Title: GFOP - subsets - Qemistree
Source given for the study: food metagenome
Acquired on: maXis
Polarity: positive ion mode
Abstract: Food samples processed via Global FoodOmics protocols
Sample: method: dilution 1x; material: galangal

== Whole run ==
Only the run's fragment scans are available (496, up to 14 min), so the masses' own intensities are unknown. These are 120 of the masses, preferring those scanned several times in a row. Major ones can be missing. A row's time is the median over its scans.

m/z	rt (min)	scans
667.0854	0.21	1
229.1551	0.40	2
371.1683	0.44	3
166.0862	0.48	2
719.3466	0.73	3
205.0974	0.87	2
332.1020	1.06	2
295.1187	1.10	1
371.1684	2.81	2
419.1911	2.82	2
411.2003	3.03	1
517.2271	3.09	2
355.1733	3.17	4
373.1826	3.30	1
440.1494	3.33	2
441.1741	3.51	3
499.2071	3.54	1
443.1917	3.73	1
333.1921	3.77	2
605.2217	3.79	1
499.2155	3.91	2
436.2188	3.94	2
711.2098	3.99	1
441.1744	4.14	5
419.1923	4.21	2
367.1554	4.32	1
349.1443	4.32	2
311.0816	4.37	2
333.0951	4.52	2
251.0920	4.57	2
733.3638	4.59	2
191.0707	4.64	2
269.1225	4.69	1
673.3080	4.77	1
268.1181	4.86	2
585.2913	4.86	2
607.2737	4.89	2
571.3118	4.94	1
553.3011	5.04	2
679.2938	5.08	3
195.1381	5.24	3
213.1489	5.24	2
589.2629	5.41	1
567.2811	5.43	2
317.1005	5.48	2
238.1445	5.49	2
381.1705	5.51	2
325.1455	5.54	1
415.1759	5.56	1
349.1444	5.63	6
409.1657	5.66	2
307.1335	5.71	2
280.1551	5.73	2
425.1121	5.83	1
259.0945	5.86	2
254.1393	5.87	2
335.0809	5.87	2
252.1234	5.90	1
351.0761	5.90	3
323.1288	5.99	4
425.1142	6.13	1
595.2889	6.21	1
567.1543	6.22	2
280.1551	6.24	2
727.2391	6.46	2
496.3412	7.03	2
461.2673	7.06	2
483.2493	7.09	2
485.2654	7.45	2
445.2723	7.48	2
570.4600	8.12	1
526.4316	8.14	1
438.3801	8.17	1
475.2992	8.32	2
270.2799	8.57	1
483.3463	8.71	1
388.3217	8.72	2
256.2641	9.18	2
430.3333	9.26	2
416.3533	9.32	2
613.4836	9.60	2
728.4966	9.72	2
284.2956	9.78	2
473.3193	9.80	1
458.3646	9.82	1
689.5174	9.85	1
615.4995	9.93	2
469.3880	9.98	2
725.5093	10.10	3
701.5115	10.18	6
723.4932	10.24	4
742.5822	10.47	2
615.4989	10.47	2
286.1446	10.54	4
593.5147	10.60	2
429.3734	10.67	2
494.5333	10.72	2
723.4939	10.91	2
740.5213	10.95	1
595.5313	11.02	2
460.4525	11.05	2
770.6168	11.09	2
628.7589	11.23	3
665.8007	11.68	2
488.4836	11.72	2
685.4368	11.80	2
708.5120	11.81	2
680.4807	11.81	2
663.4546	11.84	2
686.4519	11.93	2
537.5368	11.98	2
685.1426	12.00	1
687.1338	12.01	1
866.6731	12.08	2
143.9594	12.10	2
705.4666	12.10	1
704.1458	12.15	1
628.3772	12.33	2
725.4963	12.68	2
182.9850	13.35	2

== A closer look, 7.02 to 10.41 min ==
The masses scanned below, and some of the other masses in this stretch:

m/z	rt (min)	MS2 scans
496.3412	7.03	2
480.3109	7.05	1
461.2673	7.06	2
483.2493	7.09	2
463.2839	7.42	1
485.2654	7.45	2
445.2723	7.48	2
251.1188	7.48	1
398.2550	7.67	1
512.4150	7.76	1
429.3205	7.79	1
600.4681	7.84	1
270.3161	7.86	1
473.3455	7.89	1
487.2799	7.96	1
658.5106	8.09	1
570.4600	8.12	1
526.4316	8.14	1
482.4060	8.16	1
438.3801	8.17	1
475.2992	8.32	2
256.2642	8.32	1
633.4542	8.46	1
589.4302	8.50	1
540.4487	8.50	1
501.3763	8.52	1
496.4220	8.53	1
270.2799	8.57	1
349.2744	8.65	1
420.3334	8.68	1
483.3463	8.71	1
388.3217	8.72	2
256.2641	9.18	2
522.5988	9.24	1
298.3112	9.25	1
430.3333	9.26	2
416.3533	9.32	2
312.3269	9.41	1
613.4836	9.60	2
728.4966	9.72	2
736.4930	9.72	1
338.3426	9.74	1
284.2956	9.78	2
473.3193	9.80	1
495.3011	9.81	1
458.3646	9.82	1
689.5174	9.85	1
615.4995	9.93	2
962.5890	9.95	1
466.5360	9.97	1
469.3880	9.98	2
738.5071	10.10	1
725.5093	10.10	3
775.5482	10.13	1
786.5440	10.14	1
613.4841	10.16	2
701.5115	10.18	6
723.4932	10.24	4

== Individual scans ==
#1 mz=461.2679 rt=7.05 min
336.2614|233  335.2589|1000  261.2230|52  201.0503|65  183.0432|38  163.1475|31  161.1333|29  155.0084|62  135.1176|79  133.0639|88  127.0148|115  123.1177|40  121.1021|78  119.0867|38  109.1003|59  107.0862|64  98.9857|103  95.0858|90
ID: Tentative composition C23H42O7P+. This scan alone may not settle the call.

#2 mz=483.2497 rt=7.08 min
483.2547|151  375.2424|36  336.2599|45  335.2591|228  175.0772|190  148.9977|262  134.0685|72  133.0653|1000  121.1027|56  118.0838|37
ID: Tentatively CCC=CCC=CCC=CCCCCCCCC(=O)OCC(O)COP(=O)(O)OCC or a related isomer (C23H41O7P, [M+Na]+). Estimated probability 0.51. Likely class: Glycerophospholipids. This scan alone may not settle the call.
Structure candidates for C23H41O7P [M+Na]+, most likely first: CCC=CCC=CCC=CCCCCCCCC(=O)OCC(O)COP(=O)(O)OCC, p=39% | not listed, p=61%
Peaks: 133.0653: C9H9O+ | 148.9977: C2H7NaO4P+

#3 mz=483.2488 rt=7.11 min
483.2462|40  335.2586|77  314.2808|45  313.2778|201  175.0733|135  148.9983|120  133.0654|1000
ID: Tentatively CCC=CCC=CCC=CCCCCCCCC(=O)OCC(O)COP(=O)(O)OCC or a related isomer (C23H41O7P, [M+Na]+). Estimated probability 0.52. Likely class: Glycerophospholipids. This ion alone may not settle the call.
Peaks: 133.0654: C9H9O+ | 175.0733: C9H12NaO2+ | 335.2586: C21H35O3+ | 483.2462: C23H41NaO7P+ precursor

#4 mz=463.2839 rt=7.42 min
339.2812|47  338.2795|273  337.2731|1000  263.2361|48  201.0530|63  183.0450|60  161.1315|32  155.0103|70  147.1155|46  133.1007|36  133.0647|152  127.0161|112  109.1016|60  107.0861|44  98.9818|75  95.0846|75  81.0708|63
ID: Tentatively CCCCCC=CCC=CCCCCCCCC(=O)OCC(O)COP(=O)(O)OCC or a related isomer (C23H43O7P, [M+H]+). Estimated probability 0.52. Likely class: Glycerophospholipids.
Structure candidates for C23H43O7P [M+H]+, most likely first: CCCCCC=CCC=CCCCCCCCC(=O)OCC(O)COP(=O)(O)OCC, p=41% | CCCCCC=CCC=CCCCCCCCC(=O)OC(CO)COP(=O)(O)OCC (in silico), p=5% | not listed, p=54%
Peaks: 95.0846: C7H11+ | 107.0861: C8H11+ | 109.1016: C8H13+ | 127.0161: C2H8O4P+ | 133.0647: C9H9O+ | 155.0103: C3H8O5P+ | 263.2361: C18H31O+ | 337.2731: C21H37O3+

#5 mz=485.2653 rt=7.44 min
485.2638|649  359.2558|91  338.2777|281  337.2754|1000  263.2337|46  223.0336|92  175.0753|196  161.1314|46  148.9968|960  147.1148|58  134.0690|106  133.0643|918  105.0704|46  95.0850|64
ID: Elutes with scan 4, and the two masses fit one molecule, C23H43O7P, as [M+H]+ there and [M+Na]+ here. That would make the ion C23H43NaO7P+.
Peaks: 95.0850: C7H11+ | 105.0704: C8H9+ | 133.0643: C9H9O+ | 148.9968: C2H7NaO4P+ | 161.1314: C12H17+ | 175.0753: C11H11O2+ | 223.0336: C5H13NaO6P+ | 263.2337: C16H32NaO+ | 359.2558: C21H36NaO3+ | 485.2638: C23H43NaO7P+ precursor

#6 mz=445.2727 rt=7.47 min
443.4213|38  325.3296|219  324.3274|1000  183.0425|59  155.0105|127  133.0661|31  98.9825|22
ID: Tentative composition C23H42O6P+. This ion alone may not settle the call. Much of the strong signal is not assigned to this ion.

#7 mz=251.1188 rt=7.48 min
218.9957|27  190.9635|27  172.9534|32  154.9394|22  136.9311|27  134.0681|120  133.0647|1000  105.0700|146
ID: Tentative composition C16H15N2O+. Estimated probability 0.65.
Peaks: 105.0700: C8H9+ | 133.0647: C9H9O+

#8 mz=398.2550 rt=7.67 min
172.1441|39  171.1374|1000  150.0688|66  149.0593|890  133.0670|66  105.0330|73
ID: Likely formula C21H32O6 ([M+NH4]+, ion C21H36NO6+). Estimated probability 0.99. Likely class: Benzene and substituted derivatives.
Structure candidates for C21H32O6 [M+NH4]+, most likely first: 2-[2-[2-(2-ethylhexanoyloxy)ethoxy]ethoxy]ethyl benzoate, CCCCC(CC)C(=O)OCCOCCOCCOC(=O)c1ccccc1, p=47% | not listed, p=53%
Peaks: 105.0330: C7H5O+ | 149.0593: C9H9O2+ | 171.1374: C10H19O2+

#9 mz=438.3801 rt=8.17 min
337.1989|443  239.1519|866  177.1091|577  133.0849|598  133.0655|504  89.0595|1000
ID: Likely formula C23H48O6 ([M+NH4]+, ion C23H52NO6+). Estimated probability 0.94. Likely class: Organooxygen compounds.
Structure candidates for C23H48O6 [M+NH4]+, most likely first: 2-[2-[2-[2-(2-tridecoxyethoxy)ethoxy]ethoxy]ethoxy]ethanol, CCCCCCCCCCCCCOCCOCCOCCOCCOCCO, p=14% | CCCCCCCCCCCC(C)OCCOCCOCCOCCOCCO (in silico), p=9% | CCCCCCCC(CCCCC)OCCOCCOCCOCCOCCO, p=3% | not listed, p=74%
Peaks: 133.0655: C9H9O+

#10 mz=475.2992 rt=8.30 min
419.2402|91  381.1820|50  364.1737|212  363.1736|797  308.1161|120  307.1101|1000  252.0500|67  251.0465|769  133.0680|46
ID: Likely formula C28H43O4P ([M+H]+, ion C28H44O4P+).

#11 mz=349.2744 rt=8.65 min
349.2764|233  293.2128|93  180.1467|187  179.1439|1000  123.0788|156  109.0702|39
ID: The ion is C22H37O3+. This scan alone may not settle the call.

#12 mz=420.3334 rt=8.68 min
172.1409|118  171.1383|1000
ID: Tentative composition C22H46NO6+. Estimated probability 0.50.
Peaks: 171.1383: C10H19O2+

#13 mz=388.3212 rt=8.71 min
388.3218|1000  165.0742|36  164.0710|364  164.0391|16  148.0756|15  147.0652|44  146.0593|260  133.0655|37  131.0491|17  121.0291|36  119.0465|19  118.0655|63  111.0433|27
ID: Likely formula C25H41NO2 ([M+H]+, ion C25H42NO2+). Estimated probability 0.85.
Peaks: 111.0433: C6H7O2+ | 118.0655: C8H8N+ | 121.0291: C7H5O2+ | 131.0491: C9H7O+ | 133.0655: C9H9O+ | 146.0593: C9H8NO+ | 148.0756: C9H10NO+ | 164.0710: C9H10NO2+ | 388.3218: C25H42NO2+ precursor

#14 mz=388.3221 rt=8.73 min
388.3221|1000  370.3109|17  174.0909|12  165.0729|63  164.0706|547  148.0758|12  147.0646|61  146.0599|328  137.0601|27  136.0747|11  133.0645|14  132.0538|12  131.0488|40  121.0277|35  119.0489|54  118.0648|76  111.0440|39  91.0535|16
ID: Likely formula C25H41NO2 ([M+H]+, ion C25H42NO2+). Estimated probability 0.84.
Peaks: 111.0440: C6H7O2+ | 118.0648: C8H8N+ | 119.0489: C8H7O+ | 121.0277: C7H5O2+ | 131.0488: C9H7O+ | 137.0601: C8H9O2+ | 146.0599: C9H8NO+ | 164.0706: C9H10NO2+ | 388.3221: C25H42NO2+ precursor

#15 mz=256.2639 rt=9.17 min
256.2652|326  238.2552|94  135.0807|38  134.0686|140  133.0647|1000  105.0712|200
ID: The ion is C16H34NO+. This scan alone may not settle the call.

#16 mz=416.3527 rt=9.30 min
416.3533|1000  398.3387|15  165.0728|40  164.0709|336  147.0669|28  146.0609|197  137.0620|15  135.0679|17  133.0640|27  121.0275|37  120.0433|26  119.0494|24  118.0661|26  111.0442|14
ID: Likely formula C27H45NO2 ([M+H]+, ion C27H46NO2+). Estimated probability 0.87.
Peaks: 111.0442: C6H7O2+ | 119.0494: C8H7O+ | 120.0433: C7H6NO+ | 121.0275: C7H5O2+ | 133.0640: C9H9O+ | 164.0709: C9H10NO2+ | 416.3533: C27H46NO2+ precursor

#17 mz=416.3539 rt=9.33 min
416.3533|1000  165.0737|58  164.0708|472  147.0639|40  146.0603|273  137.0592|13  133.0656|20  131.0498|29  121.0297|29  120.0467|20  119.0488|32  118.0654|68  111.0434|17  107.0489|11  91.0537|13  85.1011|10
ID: Likely formula C27H45NO2 ([M+H]+, ion C27H46NO2+). Estimated probability 0.86.
Peaks: 118.0654: C8H8N+ | 119.0488: C8H7O+ | 131.0498: C9H7O+ | 133.0656: C9H9O+ | 146.0603: C9H8NO+ | 164.0708: C9H10NO2+ | 416.3533: C27H46NO2+ precursor

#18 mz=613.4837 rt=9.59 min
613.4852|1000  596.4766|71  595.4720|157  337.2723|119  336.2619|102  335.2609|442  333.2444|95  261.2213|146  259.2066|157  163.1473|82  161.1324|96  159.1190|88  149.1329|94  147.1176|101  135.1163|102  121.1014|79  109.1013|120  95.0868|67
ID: The ion is C39H65O5+. Estimated probability 1.00. Likely class: Glycerolipids.
Peaks: 109.1013: C8H13+ | 121.1014: C9H13+ | 135.1163: C10H15+ | 147.1176: C11H15+ | 149.1329: C11H17+ | 161.1324: C12H17+ | 163.1473: C12H19+ | 261.2213: C18H29O+ | 337.2723: C21H37O3+ | 595.4720: C39H63O4+ | 613.4852: C39H65O5+ precursor

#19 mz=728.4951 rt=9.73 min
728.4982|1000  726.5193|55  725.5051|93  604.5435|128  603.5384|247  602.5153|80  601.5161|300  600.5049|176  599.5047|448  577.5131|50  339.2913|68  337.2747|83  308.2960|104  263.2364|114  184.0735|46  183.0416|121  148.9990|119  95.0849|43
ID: Low-mass fragments fit 95.0849 C7H11+.

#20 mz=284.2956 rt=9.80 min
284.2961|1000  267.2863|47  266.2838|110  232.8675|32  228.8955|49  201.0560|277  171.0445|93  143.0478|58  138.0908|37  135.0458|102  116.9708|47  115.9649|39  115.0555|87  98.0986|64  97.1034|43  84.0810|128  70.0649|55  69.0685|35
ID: Losses from the precursor: H2O to 266.2838. Low-mass fragments fit 84.0810 C5H10N+, 70.0649 C4H8N+.

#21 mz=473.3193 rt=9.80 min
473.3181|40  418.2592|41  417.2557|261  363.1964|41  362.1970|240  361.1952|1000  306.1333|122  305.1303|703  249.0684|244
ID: Likely formula C29H45O3P ([M+H]+, ion C29H46O3P+).

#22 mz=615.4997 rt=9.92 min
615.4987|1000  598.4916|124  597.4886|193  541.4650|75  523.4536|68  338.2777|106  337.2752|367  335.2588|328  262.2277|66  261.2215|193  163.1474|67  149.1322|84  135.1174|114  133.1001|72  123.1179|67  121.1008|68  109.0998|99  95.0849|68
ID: The ion is C39H67O5+. Estimated probability 1.00. Likely class: Glycerolipids.
Peaks: 95.0849: C7H11+ | 121.1008: C9H13+ | 133.1001: C10H13+ | 135.1174: C10H15+ | 149.1322: C11H17+ | 163.1474: C12H19+ | 261.2215: C18H29O+ | 335.2588: C21H35O3+ | 597.4886: C39H65O4+ | 615.4987: C39H67O5+ precursor

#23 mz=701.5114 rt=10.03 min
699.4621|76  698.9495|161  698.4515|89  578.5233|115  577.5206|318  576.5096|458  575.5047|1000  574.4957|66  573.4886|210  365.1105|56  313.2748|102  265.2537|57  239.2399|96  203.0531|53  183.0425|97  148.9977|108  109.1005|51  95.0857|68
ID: Tentatively CCCCCC=CCC=CCCCCCCCC(=O)OCC(COP(=O)(O)OCC)OC(=O)CCCCCCCCCCCCCCC or a related isomer (C39H73O8P, [M+H]+). Estimated probability 0.53. Likely class: Glycerophospholipids.
Peaks: 95.0857: C7H11+ | 109.1005: C8H13+ | 573.4886: C37H65O4+ | 575.5047: C37H67O4+

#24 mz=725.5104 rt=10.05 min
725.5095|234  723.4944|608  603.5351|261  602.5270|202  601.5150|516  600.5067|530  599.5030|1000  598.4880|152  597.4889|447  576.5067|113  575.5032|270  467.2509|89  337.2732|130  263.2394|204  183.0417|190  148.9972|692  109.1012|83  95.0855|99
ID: Likely formula C41H73O8P ([M+H]+, ion C41H74O8P+).

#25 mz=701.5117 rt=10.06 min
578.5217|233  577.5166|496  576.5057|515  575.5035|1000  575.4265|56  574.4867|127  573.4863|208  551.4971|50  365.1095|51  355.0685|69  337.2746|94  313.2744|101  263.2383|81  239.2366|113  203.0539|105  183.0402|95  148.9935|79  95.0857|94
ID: Tentatively CCCCCC=CCC=CCCCCCCCC(=O)OCC(COP(=O)(O)OCC)OC(=O)CCCCCCCCCCCCCCC or a related isomer (C39H73O8P, [M+H]+). Estimated probability 0.53. Likely class: Glycerophospholipids.
Peaks: 95.0857: C7H11+ | 239.2366: C16H31O+ | 313.2744: C19H37O3+ | 573.4863: C37H65O4+ | 575.5035: C37H67O4+ | 577.5166: C37H69O4+

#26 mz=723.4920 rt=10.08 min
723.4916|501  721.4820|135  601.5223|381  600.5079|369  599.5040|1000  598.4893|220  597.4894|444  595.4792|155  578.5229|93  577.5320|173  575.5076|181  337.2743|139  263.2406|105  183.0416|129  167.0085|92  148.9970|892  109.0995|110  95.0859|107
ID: Comes out with scan 23, and together they fit one molecule, C39H73O8P, as [M+H]+ there and [M+Na]+ here. That would make the ion C39H73NaO8P+.

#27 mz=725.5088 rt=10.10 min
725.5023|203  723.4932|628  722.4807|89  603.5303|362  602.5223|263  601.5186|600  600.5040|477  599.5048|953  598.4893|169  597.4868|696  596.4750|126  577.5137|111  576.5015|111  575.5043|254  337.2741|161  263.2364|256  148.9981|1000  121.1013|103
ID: Likely formula C39H75O8P ([M+Na]+, ion C39H75NaO8P+).

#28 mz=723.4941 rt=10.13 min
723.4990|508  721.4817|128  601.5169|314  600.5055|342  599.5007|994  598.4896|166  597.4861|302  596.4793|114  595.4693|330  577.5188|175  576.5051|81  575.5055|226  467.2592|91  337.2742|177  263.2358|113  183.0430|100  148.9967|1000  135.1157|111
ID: Comes out with scan 23, and together they fit one molecule, C39H73O8P, as [M+H]+ there and [M+Na]+ here. Without that clue: No annotation.

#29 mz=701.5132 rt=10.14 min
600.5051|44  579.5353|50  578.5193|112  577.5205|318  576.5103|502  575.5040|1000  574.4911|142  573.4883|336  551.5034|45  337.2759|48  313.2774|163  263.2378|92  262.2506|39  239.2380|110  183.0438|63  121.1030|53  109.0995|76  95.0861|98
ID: Tentatively CCCCCC=CCC=CCCCCCCCC(=O)OCC(COP(=O)(O)OCC)OC(=O)CCCCCCCCCCCCCCC or a related isomer (C39H73O8P, [M+H]+). Estimated probability 0.53. Likely class: Glycerophospholipids.
Peaks: 95.0861: C7H11+ | 183.0438: C12H7O2+ | 551.5034: C35H67O4+ | 573.4883: C37H65O4+ | 575.5040: C37H67O4+ | 576.5103: C37H68O4+• | 579.5353: C37H71O4+

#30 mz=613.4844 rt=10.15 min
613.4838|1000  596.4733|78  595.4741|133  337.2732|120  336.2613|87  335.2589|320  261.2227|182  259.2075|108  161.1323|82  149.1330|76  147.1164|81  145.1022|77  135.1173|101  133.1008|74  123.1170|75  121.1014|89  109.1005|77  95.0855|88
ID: The ion is C39H65O5+. Estimated probability 1.00. Likely class: Glycerolipids.
Peaks: 95.0855: C7H11+ | 109.1005: C8H13+ | 121.1014: C9H13+ | 123.1170: C9H15+ | 133.1008: C10H13+ | 135.1173: C10H15+ | 147.1164: C11H15+ | 149.1330: C11H17+ | 161.1323: C12H17+ | 337.2732: C21H37O3+ | 613.4838: C39H65O5+ precursor

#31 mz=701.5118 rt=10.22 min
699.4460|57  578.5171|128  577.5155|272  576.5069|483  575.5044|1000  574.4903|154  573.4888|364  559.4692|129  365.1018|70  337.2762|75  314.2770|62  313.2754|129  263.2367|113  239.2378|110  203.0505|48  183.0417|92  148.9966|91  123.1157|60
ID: Tentatively 1-palmitoyl-2-linoleoyl-glycero-3-phosphoethanol, CCCCCC=CCC=CCCCCCCCC(=O)OC(COC(=O)CCCCCCCCCCCCCCC)COP(=O)(O)OCC or a related isomer (C39H73O8P, [M+H]+). Estimated probability 0.54. Likely class: Glycerophospholipids.
Peaks: 123.1157: C9H15+ | 183.0417: C5H12O5P+ | 263.2367: C18H31O+ | 559.4692: C36H63O4+ | 573.4888: C37H65O4+ | 575.5044: C37H67O4+

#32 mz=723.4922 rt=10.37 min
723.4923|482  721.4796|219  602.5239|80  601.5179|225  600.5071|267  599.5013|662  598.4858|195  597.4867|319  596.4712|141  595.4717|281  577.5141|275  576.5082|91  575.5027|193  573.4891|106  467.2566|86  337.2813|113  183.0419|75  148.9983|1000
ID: This mass peaks at the same time as that of scan 23, and together they fit one molecule, C39H73O8P, as [M+H]+ there and [M+Na]+ here. The ion is then C39H73NaO8P+.
Peaks: 575.5027: C37H67O4+ | 577.5141: C35H70NaO4+ | 599.5013: C37H68NaO4+ | 601.5179: C37H70NaO4+ | 723.4923: C39H73NaO8P+ precursor

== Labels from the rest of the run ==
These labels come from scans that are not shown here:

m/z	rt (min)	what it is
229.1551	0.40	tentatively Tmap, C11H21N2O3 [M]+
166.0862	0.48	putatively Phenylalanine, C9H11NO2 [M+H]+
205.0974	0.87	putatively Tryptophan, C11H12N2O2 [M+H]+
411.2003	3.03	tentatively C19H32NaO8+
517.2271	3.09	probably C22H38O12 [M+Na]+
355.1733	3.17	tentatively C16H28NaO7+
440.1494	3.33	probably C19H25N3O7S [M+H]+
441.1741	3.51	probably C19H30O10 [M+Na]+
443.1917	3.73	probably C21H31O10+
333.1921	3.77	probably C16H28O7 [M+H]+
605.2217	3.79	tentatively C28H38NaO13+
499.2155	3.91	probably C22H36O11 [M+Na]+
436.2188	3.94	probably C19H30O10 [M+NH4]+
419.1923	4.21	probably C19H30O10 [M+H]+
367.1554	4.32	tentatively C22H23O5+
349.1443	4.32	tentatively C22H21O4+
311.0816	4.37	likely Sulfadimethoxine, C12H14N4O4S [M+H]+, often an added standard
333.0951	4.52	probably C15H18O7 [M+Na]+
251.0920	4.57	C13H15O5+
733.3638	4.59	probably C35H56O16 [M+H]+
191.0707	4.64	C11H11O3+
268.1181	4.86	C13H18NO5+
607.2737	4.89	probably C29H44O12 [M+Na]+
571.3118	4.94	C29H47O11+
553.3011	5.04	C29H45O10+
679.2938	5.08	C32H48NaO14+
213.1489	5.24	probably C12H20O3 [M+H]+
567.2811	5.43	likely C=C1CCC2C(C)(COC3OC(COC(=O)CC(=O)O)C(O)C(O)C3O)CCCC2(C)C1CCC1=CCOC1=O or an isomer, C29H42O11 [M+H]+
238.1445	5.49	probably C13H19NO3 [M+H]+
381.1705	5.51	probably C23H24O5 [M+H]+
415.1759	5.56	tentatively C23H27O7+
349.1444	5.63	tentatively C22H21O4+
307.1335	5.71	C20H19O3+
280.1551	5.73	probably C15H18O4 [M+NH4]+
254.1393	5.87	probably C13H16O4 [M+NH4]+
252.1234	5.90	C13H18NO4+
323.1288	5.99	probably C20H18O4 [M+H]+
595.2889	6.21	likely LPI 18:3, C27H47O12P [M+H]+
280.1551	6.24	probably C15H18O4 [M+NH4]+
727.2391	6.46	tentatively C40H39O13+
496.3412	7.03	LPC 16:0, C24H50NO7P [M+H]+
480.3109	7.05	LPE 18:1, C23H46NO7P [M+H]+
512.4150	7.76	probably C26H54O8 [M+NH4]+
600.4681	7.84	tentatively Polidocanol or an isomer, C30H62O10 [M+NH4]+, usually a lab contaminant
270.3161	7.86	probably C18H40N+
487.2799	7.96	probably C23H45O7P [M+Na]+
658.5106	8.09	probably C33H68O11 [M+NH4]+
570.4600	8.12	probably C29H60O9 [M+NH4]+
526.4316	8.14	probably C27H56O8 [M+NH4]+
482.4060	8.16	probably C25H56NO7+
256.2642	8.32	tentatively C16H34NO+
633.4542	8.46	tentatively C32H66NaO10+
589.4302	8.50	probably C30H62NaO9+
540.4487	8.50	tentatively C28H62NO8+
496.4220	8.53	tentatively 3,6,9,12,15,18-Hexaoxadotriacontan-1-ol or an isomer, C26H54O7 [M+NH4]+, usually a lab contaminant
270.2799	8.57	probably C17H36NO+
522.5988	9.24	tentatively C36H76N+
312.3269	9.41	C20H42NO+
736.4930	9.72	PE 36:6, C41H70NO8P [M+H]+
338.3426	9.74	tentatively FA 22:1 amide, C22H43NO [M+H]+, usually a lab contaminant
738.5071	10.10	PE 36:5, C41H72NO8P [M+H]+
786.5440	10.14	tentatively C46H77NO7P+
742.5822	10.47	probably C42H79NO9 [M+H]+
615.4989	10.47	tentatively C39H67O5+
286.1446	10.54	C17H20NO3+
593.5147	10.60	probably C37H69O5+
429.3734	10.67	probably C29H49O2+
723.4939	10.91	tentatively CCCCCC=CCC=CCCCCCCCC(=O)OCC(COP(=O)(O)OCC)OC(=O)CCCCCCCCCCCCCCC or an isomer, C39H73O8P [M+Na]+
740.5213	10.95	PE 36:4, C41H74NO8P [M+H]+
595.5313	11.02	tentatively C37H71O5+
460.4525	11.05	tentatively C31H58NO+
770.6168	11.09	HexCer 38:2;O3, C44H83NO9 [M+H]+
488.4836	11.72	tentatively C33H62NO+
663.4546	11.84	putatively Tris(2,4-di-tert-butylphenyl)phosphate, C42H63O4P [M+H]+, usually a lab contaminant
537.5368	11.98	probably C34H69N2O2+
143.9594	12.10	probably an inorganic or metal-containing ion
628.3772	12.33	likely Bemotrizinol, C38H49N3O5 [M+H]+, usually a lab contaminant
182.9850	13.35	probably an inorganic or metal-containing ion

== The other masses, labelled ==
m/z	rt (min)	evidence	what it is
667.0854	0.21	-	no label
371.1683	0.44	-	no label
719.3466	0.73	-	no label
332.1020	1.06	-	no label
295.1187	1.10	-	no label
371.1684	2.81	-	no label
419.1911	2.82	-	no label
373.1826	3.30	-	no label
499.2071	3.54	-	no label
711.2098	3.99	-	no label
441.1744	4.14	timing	probably [M+Na]+ of the molecule that gives 419.1923 (C19H30O10)
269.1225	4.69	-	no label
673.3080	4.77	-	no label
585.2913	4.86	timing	probably [M+H]+ of the molecule that gives 607.2737 (C29H44O12)
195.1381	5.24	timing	probably [M+H-H2O]+ of the molecule that gives 213.1489 (C12H20O3)
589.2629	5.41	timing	probably [M+Na]+ of the molecule that gives 567.2811 (C29H42O11)
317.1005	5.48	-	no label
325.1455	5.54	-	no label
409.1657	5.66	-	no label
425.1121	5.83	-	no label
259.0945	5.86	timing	probably [M+Na]+ of the molecule that gives 254.1393 (C13H16O4)
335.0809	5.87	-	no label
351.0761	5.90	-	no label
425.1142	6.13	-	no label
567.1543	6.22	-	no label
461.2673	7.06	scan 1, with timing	probably [M+H]+ of the molecule that gives 483.2493 (tentatively CCC=CCC=CCC=CCCCCCCCC(=O)OCC(O)COP(=O)(O)OCC or an isomer)
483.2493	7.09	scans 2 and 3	tentatively CCC=CCC=CCC=CCCCCCCCC(=O)OCC(O)COP(=O)(O)OCC or an isomer, C23H41O7P [M+Na]+
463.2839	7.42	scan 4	tentatively CCCCCC=CCC=CCCCCCCCC(=O)OCC(O)COP(=O)(O)OCC or an isomer, C23H43O7P [M+H]+
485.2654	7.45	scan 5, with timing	probably [M+Na]+ of the molecule that gives 463.2839 (tentatively CCCCCC=CCC=CCCCCCCCC(=O)OCC(O)COP(=O)(O)OCC or an isomer)
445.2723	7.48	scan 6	tentatively C23H42O6P+ (the spectrum may be mixed)
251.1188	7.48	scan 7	tentatively C16H15N2O+
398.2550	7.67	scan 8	probably C21H32O6 [M+NH4]+
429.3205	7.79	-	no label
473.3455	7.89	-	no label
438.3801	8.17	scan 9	probably C23H48O6 [M+NH4]+
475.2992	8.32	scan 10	probably C28H43O4P [M+H]+
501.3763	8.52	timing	probably [M+Na]+ of the molecule that gives 496.4220 (tentatively 3,6,9,12,15,18-Hexaoxadotriacontan-1-ol or an isomer), usually a lab contaminant
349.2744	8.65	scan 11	probably C22H37O3+
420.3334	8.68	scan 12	tentatively C22H46NO6+
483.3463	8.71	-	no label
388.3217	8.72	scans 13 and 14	probably C25H41NO2 [M+H]+
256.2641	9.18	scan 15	probably C16H34NO+
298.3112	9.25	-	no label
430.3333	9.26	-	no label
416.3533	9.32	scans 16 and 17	probably C27H45NO2 [M+H]+
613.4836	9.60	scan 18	C39H65O5+
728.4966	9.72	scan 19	no label
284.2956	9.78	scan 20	no label
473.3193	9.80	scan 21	probably C29H45O3P [M+H]+
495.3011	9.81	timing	probably [M+Na]+ of the molecule that gives 473.3193 (C29H45O3P)
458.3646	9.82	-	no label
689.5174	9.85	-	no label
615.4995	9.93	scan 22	C39H67O5+
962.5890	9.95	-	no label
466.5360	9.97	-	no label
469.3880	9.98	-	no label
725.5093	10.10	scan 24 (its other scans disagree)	probably C41H73O8P [M+H]+
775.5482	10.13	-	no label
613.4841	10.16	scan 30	C39H65O5+
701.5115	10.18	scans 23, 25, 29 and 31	tentatively CCCCCC=CCC=CCCCCCCCC(=O)OCC(COP(=O)(O)OCC)OC(=O)CCCCCCCCCCCCCCC or an isomer, C39H73O8P [M+H]+
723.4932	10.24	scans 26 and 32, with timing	probably [M+Na]+ of the molecule that gives 701.5115 (C39H73O8P)
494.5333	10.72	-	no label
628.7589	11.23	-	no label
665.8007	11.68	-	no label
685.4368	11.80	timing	probably [M+Na]+ of the molecule that gives 663.4546 (putatively Tris(2,4-di-tert-butylphenyl)phosphate), usually a lab contaminant
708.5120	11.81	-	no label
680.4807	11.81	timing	probably [M+NH4]+ of the molecule that gives 663.4546 (putatively Tris(2,4-di-tert-butylphenyl)phosphate), usually a lab contaminant
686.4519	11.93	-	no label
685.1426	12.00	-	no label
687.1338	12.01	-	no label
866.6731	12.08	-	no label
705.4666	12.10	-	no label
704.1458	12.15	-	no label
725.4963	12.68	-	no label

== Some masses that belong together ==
- At 4.21 min, 2 masses probably come from one molecule, C19H30O10: 419.1923 [M+H]+ and 441.1744 [M+Na]+.
- At 4.89 min, 2 masses probably come from one molecule, C29H44O12: 607.2737 [M+Na]+ and 585.2913 [M+H]+.
- At 5.24 min, 2 masses probably come from one molecule, C12H20O3: 213.1489 [M+H]+ and 195.1381 [M+H-H2O]+.
- At 5.43 min, 2 masses probably come from one molecule, likely C=C1CCC2C(C)(COC3OC(COC(=O)CC(=O)O)C(O)C(O)C3O)CCCC2(C)C1CCC1=CCOC1=O or an isomer (C29H42O11): 567.2811 [M+H]+ and 589.2629 [M+Na]+.
- At 5.87 min, 2 masses probably come from one molecule, C13H16O4: 254.1393 [M+NH4]+ and 259.0945 [M+Na]+.
- At 7.09 min, 2 masses probably come from one molecule, tentatively CCC=CCC=CCC=CCCCCCCCC(=O)OCC(O)COP(=O)(O)OCC or an isomer (C23H41O7P): 483.2493 [M+Na]+ and 461.2673 [M+H]+.
- At 7.42 min, 2 masses probably come from one molecule, tentatively CCCCCC=CCC=CCCCCCCCC(=O)OCC(O)COP(=O)(O)OCC or an isomer (C23H43O7P): 463.2839 [M+H]+ and 485.2654 [M+Na]+.
- At 8.53 min, 2 masses probably come from one molecule, tentatively 3,6,9,12,15,18-Hexaoxadotriacontan-1-ol or an isomer (C26H54O7), usually a lab contaminant: 496.4220 [M+NH4]+ and 501.3763 [M+Na]+.
- At 9.80 min, 2 masses probably come from one molecule, C29H45O3P: 473.3193 [M+H]+ and 495.3011 [M+Na]+.
- At 10.18 min, 2 masses probably come from one molecule, tentatively CCCCCC=CCC=CCCCCCCCC(=O)OCC(COP(=O)(O)OCC)OC(=O)CCCCCCCCCCCCCCC or an isomer (C39H73O8P): 701.5115 [M+H]+ and 723.4932 [M+Na]+.
- At 11.84 min, 3 masses probably come from one molecule, putatively Tris(2,4-di-tert-butylphenyl)phosphate (C42H63O4P), usually a lab contaminant: 663.4546 [M+H]+, 685.4368 [M+Na]+ and 680.4807 [M+NH4]+.